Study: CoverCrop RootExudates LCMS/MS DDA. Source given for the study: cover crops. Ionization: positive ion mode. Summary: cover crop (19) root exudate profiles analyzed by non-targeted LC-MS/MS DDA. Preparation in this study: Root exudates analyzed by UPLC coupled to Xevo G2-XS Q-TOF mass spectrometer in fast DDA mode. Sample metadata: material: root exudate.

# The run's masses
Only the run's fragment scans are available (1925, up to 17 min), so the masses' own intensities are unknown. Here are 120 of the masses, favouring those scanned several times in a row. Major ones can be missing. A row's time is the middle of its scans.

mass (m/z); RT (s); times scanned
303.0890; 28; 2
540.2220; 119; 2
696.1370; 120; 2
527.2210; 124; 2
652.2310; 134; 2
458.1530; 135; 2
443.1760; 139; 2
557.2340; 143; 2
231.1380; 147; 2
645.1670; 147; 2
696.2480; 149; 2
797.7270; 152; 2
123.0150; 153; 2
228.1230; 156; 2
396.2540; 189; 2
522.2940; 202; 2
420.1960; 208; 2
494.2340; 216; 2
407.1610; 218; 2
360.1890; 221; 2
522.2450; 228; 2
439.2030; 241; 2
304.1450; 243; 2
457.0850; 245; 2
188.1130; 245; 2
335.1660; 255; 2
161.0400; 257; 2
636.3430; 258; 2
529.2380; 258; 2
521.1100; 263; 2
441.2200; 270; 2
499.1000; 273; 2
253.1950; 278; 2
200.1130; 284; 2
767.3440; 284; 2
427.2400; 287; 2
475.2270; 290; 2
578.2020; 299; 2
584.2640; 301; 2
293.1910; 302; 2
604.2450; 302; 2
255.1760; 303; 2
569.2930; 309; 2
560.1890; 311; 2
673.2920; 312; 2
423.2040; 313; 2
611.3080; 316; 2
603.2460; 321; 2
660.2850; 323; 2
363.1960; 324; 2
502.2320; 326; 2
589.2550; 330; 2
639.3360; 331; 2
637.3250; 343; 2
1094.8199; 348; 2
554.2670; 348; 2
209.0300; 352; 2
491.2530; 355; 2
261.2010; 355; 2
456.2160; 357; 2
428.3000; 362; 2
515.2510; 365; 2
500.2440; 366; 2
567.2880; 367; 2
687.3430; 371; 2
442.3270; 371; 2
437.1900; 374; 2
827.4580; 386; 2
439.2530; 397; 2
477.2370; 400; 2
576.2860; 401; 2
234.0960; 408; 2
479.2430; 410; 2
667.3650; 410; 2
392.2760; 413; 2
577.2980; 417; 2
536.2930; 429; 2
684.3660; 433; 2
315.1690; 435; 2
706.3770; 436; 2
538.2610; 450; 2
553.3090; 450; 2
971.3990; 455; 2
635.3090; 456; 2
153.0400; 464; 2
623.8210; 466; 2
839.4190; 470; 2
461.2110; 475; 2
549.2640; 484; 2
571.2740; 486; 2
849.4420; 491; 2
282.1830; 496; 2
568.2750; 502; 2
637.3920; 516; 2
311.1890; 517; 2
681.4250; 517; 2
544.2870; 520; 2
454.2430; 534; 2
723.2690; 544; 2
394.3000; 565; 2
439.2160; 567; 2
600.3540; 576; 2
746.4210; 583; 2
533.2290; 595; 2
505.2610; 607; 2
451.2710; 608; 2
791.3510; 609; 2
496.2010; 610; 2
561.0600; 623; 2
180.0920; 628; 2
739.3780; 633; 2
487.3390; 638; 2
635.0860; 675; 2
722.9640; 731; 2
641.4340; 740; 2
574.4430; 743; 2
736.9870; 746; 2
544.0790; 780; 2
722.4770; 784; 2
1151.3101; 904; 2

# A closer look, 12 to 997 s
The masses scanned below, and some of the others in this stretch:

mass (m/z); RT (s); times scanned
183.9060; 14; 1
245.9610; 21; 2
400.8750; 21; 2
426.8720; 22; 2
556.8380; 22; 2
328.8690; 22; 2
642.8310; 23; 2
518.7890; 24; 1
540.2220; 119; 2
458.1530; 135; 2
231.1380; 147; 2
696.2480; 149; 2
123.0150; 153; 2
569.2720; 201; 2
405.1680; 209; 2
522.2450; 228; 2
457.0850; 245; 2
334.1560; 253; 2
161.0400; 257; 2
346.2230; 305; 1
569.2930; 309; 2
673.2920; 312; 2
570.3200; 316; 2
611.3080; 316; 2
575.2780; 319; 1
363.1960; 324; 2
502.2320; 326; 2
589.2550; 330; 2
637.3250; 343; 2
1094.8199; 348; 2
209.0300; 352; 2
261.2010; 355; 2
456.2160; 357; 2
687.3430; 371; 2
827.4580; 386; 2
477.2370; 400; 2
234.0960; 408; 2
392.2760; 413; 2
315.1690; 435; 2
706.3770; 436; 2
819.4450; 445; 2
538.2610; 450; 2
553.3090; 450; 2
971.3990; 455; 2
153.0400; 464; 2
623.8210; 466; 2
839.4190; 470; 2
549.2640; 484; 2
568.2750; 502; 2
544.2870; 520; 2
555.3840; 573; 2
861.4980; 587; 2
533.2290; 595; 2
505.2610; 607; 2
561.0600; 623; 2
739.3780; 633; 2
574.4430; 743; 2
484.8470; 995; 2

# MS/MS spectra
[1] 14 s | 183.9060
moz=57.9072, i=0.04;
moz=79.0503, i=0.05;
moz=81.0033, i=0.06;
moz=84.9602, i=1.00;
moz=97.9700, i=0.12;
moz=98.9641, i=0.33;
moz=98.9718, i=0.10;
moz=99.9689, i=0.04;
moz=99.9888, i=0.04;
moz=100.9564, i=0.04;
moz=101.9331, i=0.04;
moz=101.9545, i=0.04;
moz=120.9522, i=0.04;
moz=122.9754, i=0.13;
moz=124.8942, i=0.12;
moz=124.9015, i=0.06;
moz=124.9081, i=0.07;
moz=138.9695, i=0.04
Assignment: Likely inorganic or metal-containing ion.

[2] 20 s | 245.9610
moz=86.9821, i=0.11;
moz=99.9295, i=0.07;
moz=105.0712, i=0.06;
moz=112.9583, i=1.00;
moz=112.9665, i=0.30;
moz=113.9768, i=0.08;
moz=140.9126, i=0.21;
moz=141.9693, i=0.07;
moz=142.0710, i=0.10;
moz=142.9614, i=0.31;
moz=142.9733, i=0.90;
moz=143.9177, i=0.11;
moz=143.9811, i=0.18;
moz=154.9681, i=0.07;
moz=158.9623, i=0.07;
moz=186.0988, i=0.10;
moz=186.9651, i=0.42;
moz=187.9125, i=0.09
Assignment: Likely inorganic or metal-containing ion.

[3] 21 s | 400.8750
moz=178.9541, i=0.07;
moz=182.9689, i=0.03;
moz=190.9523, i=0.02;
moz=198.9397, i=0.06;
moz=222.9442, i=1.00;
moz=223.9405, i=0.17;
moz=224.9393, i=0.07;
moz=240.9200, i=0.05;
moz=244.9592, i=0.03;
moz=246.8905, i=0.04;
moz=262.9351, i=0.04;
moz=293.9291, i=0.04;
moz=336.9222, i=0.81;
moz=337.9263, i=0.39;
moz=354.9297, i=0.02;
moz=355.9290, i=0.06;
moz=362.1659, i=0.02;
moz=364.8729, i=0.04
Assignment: Likely inorganic or metal-containing ion.

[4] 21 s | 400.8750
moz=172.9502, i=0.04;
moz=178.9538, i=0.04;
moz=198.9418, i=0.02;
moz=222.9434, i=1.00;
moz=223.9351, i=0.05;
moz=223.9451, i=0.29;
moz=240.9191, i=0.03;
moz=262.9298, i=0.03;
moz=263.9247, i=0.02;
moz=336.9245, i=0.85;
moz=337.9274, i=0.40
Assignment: Likely inorganic or metal-containing ion.

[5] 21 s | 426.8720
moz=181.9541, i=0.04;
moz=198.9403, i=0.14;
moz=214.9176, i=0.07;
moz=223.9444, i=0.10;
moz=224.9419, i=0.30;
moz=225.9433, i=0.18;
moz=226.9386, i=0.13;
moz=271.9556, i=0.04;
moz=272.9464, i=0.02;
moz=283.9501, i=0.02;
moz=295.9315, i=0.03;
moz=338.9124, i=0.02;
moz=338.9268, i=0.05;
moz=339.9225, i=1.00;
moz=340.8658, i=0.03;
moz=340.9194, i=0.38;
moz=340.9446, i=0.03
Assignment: Likely inorganic or metal-containing ion.

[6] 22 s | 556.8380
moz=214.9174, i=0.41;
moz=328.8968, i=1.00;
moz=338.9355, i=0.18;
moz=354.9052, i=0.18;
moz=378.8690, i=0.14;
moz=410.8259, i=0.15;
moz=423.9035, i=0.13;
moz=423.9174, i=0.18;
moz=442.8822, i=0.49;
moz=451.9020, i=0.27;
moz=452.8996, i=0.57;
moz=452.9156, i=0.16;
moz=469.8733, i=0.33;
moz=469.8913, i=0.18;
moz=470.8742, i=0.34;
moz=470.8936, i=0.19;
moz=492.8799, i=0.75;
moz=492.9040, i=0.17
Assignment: Likely inorganic or metal-containing ion.

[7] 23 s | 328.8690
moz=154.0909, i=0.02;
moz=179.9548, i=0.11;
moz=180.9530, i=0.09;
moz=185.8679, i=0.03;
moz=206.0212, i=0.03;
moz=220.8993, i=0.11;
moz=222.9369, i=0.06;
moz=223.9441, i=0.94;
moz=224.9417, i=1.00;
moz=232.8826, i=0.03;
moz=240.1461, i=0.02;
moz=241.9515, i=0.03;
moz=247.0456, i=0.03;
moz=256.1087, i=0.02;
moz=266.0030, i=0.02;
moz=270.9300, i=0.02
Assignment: Likely inorganic or metal-containing ion.

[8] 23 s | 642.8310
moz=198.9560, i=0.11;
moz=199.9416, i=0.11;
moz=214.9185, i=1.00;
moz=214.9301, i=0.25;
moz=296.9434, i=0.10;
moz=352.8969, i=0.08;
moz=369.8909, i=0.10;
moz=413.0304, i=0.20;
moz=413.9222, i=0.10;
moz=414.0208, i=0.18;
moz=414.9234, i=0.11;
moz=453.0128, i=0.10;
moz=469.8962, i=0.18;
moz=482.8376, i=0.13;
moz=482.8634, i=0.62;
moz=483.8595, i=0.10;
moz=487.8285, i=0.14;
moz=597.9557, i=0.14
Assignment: Likely inorganic or metal-containing ion.

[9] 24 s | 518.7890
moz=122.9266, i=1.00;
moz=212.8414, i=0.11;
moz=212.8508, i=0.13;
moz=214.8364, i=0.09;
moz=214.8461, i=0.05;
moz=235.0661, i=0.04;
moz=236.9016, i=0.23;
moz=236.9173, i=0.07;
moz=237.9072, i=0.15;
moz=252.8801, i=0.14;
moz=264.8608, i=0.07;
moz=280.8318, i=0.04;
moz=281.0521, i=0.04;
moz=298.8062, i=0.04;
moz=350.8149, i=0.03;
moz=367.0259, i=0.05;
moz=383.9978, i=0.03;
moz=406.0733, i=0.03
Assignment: Likely inorganic or metal-containing ion.

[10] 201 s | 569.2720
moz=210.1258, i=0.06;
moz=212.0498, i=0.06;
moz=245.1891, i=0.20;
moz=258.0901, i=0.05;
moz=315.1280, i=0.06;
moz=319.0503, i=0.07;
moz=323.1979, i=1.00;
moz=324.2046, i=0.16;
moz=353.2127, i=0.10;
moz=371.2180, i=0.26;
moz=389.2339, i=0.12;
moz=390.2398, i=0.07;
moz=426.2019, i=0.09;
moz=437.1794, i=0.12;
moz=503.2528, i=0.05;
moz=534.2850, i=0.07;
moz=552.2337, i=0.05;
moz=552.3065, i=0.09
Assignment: Best ion formula, uncertain: C30H42NaO9+.
Peak assignments:
353.2127 = C23H29O3+
371.2180 = C21H32NaO4+ (loss of C9H10O5)
389.2339 = C23H33O5+ (loss of C7H9NaO4)

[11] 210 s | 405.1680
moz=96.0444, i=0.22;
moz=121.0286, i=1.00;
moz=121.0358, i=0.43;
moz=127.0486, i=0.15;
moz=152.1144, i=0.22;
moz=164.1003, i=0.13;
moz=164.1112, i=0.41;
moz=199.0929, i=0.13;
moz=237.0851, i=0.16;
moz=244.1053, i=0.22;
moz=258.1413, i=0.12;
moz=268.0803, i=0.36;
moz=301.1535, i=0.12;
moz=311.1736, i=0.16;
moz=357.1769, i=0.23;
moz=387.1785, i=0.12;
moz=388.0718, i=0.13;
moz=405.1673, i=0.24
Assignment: Best ion formula, uncertain: C20H25N2O7+. The call may need more than this one scan.
Peak assignments:
96.0444 = C5H6NO+
121.0286 = C7H5O2+
127.0486 = C5H7N2O2+
199.0929 = C5H15N2O6+
237.0851 = C11H13N2O4+ (loss of C9H12O3)
268.0803 = C12H14NO6+ (loss of C8H11NO)
301.1535 = C17H21N2O3+ (loss of C3H4O4)
405.1673 = C20H25N2O7+ precursor

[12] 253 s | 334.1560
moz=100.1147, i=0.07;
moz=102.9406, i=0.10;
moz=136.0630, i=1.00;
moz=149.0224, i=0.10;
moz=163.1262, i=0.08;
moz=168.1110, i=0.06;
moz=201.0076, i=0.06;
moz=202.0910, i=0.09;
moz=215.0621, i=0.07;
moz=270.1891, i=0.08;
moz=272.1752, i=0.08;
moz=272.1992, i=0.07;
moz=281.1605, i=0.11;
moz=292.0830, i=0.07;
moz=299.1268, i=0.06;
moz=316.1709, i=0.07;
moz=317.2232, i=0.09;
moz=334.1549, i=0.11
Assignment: Best ion formula, uncertain: C17H21FN3O3+.
Peak assignments:
149.0224 = C8H5O3+ (loss of C9H16FN3)
215.0621 = C12H8FN2O+ (loss of C5H13NO2)
334.1549 = C17H21FN3O3+ precursor

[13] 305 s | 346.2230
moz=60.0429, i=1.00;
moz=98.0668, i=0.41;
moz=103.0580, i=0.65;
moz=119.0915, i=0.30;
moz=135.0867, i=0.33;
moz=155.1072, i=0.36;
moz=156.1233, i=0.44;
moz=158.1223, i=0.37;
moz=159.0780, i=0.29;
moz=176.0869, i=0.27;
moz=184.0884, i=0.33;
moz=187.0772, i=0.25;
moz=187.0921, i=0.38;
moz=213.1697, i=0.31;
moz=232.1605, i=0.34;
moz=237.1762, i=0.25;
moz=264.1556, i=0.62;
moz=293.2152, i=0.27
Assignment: Best ion formula, uncertain: C17H32NO6+. The call may need more than this one scan. Some main peaks are unassigned, so the spectrum may be mixed.

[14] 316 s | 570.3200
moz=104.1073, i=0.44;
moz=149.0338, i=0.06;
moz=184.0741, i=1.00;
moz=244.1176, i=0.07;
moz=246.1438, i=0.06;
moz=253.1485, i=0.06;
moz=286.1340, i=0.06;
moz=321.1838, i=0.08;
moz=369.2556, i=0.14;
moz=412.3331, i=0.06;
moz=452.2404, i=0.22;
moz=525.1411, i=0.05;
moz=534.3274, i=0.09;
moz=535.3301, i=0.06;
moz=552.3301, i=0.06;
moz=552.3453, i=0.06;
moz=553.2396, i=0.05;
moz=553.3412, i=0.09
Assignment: Best ion formula, uncertain: C29H49NO8P+.
Peak assignments:
104.1073 = C5H14NO+
244.1176 = C11H18NO5+
321.1838 = C15H30O5P+

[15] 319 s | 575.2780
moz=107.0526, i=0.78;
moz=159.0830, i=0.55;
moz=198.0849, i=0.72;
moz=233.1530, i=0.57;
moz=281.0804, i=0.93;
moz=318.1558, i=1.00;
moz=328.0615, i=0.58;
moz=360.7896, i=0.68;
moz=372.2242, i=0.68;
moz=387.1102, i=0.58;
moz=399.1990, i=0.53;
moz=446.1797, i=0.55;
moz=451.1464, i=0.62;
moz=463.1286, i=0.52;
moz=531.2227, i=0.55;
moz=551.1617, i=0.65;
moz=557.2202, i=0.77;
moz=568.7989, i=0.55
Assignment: Best ion formula, uncertain: C29H45NaO8P+. This ion alone may not settle the call.

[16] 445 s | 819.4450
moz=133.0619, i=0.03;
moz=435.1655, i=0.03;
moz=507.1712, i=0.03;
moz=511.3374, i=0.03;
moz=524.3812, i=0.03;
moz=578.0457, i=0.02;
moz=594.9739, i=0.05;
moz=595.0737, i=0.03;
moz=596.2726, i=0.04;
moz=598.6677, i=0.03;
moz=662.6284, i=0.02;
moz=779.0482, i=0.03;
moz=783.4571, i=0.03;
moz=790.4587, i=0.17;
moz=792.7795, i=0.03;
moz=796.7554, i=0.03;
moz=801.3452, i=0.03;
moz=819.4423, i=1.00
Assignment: Composition C42H68NaO14+; not identified further. This ion alone may not settle the call.

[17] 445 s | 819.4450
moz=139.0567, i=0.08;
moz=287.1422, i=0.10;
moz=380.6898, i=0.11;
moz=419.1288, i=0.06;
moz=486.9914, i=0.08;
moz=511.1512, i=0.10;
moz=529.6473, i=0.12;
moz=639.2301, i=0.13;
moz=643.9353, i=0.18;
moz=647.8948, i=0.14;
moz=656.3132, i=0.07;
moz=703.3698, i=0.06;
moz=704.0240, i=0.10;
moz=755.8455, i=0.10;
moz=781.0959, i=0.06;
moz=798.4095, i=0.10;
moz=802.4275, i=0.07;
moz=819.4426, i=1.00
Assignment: Composition C42H68NaO14+; not identified further. This ion alone may not settle the call.

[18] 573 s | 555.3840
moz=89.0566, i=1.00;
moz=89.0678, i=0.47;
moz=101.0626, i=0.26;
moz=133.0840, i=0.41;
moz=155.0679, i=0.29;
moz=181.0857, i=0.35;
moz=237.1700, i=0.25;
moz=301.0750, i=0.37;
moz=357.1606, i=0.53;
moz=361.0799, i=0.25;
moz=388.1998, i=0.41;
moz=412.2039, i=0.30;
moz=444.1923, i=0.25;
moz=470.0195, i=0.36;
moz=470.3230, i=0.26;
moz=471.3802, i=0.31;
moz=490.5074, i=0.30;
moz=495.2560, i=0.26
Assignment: Best ion formula, uncertain: C31H55O8+. This scan alone may not settle the call. Some main peaks are unassigned, so the spectrum may be mixed.

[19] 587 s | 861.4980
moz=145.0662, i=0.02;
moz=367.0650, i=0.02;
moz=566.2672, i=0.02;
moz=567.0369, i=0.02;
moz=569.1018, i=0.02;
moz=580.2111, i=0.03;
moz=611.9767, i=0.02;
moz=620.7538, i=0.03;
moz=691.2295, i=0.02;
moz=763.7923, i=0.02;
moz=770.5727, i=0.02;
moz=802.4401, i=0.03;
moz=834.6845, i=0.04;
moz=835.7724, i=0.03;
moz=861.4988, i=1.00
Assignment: Best ion formula, uncertain: C42H78KO15+. This ion alone may not settle the call.

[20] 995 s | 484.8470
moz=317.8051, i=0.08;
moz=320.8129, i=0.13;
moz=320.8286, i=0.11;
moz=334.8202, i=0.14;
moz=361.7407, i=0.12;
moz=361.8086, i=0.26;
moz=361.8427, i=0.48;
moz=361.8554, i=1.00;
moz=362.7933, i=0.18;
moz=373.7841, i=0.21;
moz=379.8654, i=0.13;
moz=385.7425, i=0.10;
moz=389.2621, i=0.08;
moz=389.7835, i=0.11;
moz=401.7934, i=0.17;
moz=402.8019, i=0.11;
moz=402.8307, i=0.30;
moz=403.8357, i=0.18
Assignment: Likely inorganic or metal-containing ion.

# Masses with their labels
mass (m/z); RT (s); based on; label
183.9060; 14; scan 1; probably an inorganic or metal-containing ion
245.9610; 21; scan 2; probably an inorganic or metal-containing ion
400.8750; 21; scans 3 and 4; probably an inorganic or metal-containing ion
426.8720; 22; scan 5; probably an inorganic or metal-containing ion
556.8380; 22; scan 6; probably an inorganic or metal-containing ion
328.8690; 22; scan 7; probably an inorganic or metal-containing ion
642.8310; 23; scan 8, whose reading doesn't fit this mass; not assigned
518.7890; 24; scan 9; probably an inorganic or metal-containing ion
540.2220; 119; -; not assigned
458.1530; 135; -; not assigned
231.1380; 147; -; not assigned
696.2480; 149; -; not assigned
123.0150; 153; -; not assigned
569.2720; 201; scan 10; tentatively C30H42NaO9+
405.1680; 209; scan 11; tentatively C20H25N2O7+
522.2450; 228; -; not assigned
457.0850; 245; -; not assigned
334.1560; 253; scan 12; tentatively C17H21FN3O3+
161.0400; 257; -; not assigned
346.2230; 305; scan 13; tentatively C17H32NO6+ (the spectrum may be mixed)
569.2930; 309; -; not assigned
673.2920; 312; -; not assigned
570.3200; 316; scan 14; tentatively C29H49NO8P+
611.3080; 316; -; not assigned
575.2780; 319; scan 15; tentatively C29H45NaO8P+
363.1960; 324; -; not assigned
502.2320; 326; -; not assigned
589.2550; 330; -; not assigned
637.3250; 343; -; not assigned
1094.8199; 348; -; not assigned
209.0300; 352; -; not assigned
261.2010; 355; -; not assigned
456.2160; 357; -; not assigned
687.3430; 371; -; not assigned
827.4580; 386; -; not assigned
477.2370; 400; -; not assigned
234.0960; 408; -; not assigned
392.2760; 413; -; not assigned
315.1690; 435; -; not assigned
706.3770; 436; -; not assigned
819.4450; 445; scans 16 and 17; probably C42H68NaO14+
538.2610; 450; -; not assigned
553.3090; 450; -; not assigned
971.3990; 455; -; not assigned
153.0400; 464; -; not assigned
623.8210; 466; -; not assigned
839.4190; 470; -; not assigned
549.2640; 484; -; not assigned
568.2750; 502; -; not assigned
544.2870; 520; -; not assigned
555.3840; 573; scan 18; tentatively C31H55O8+ (the spectrum may be mixed)
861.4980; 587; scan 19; tentatively C42H78KO15+
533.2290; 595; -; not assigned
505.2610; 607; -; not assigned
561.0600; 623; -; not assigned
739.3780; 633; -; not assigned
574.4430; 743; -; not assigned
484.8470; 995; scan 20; probably an inorganic or metal-containing ion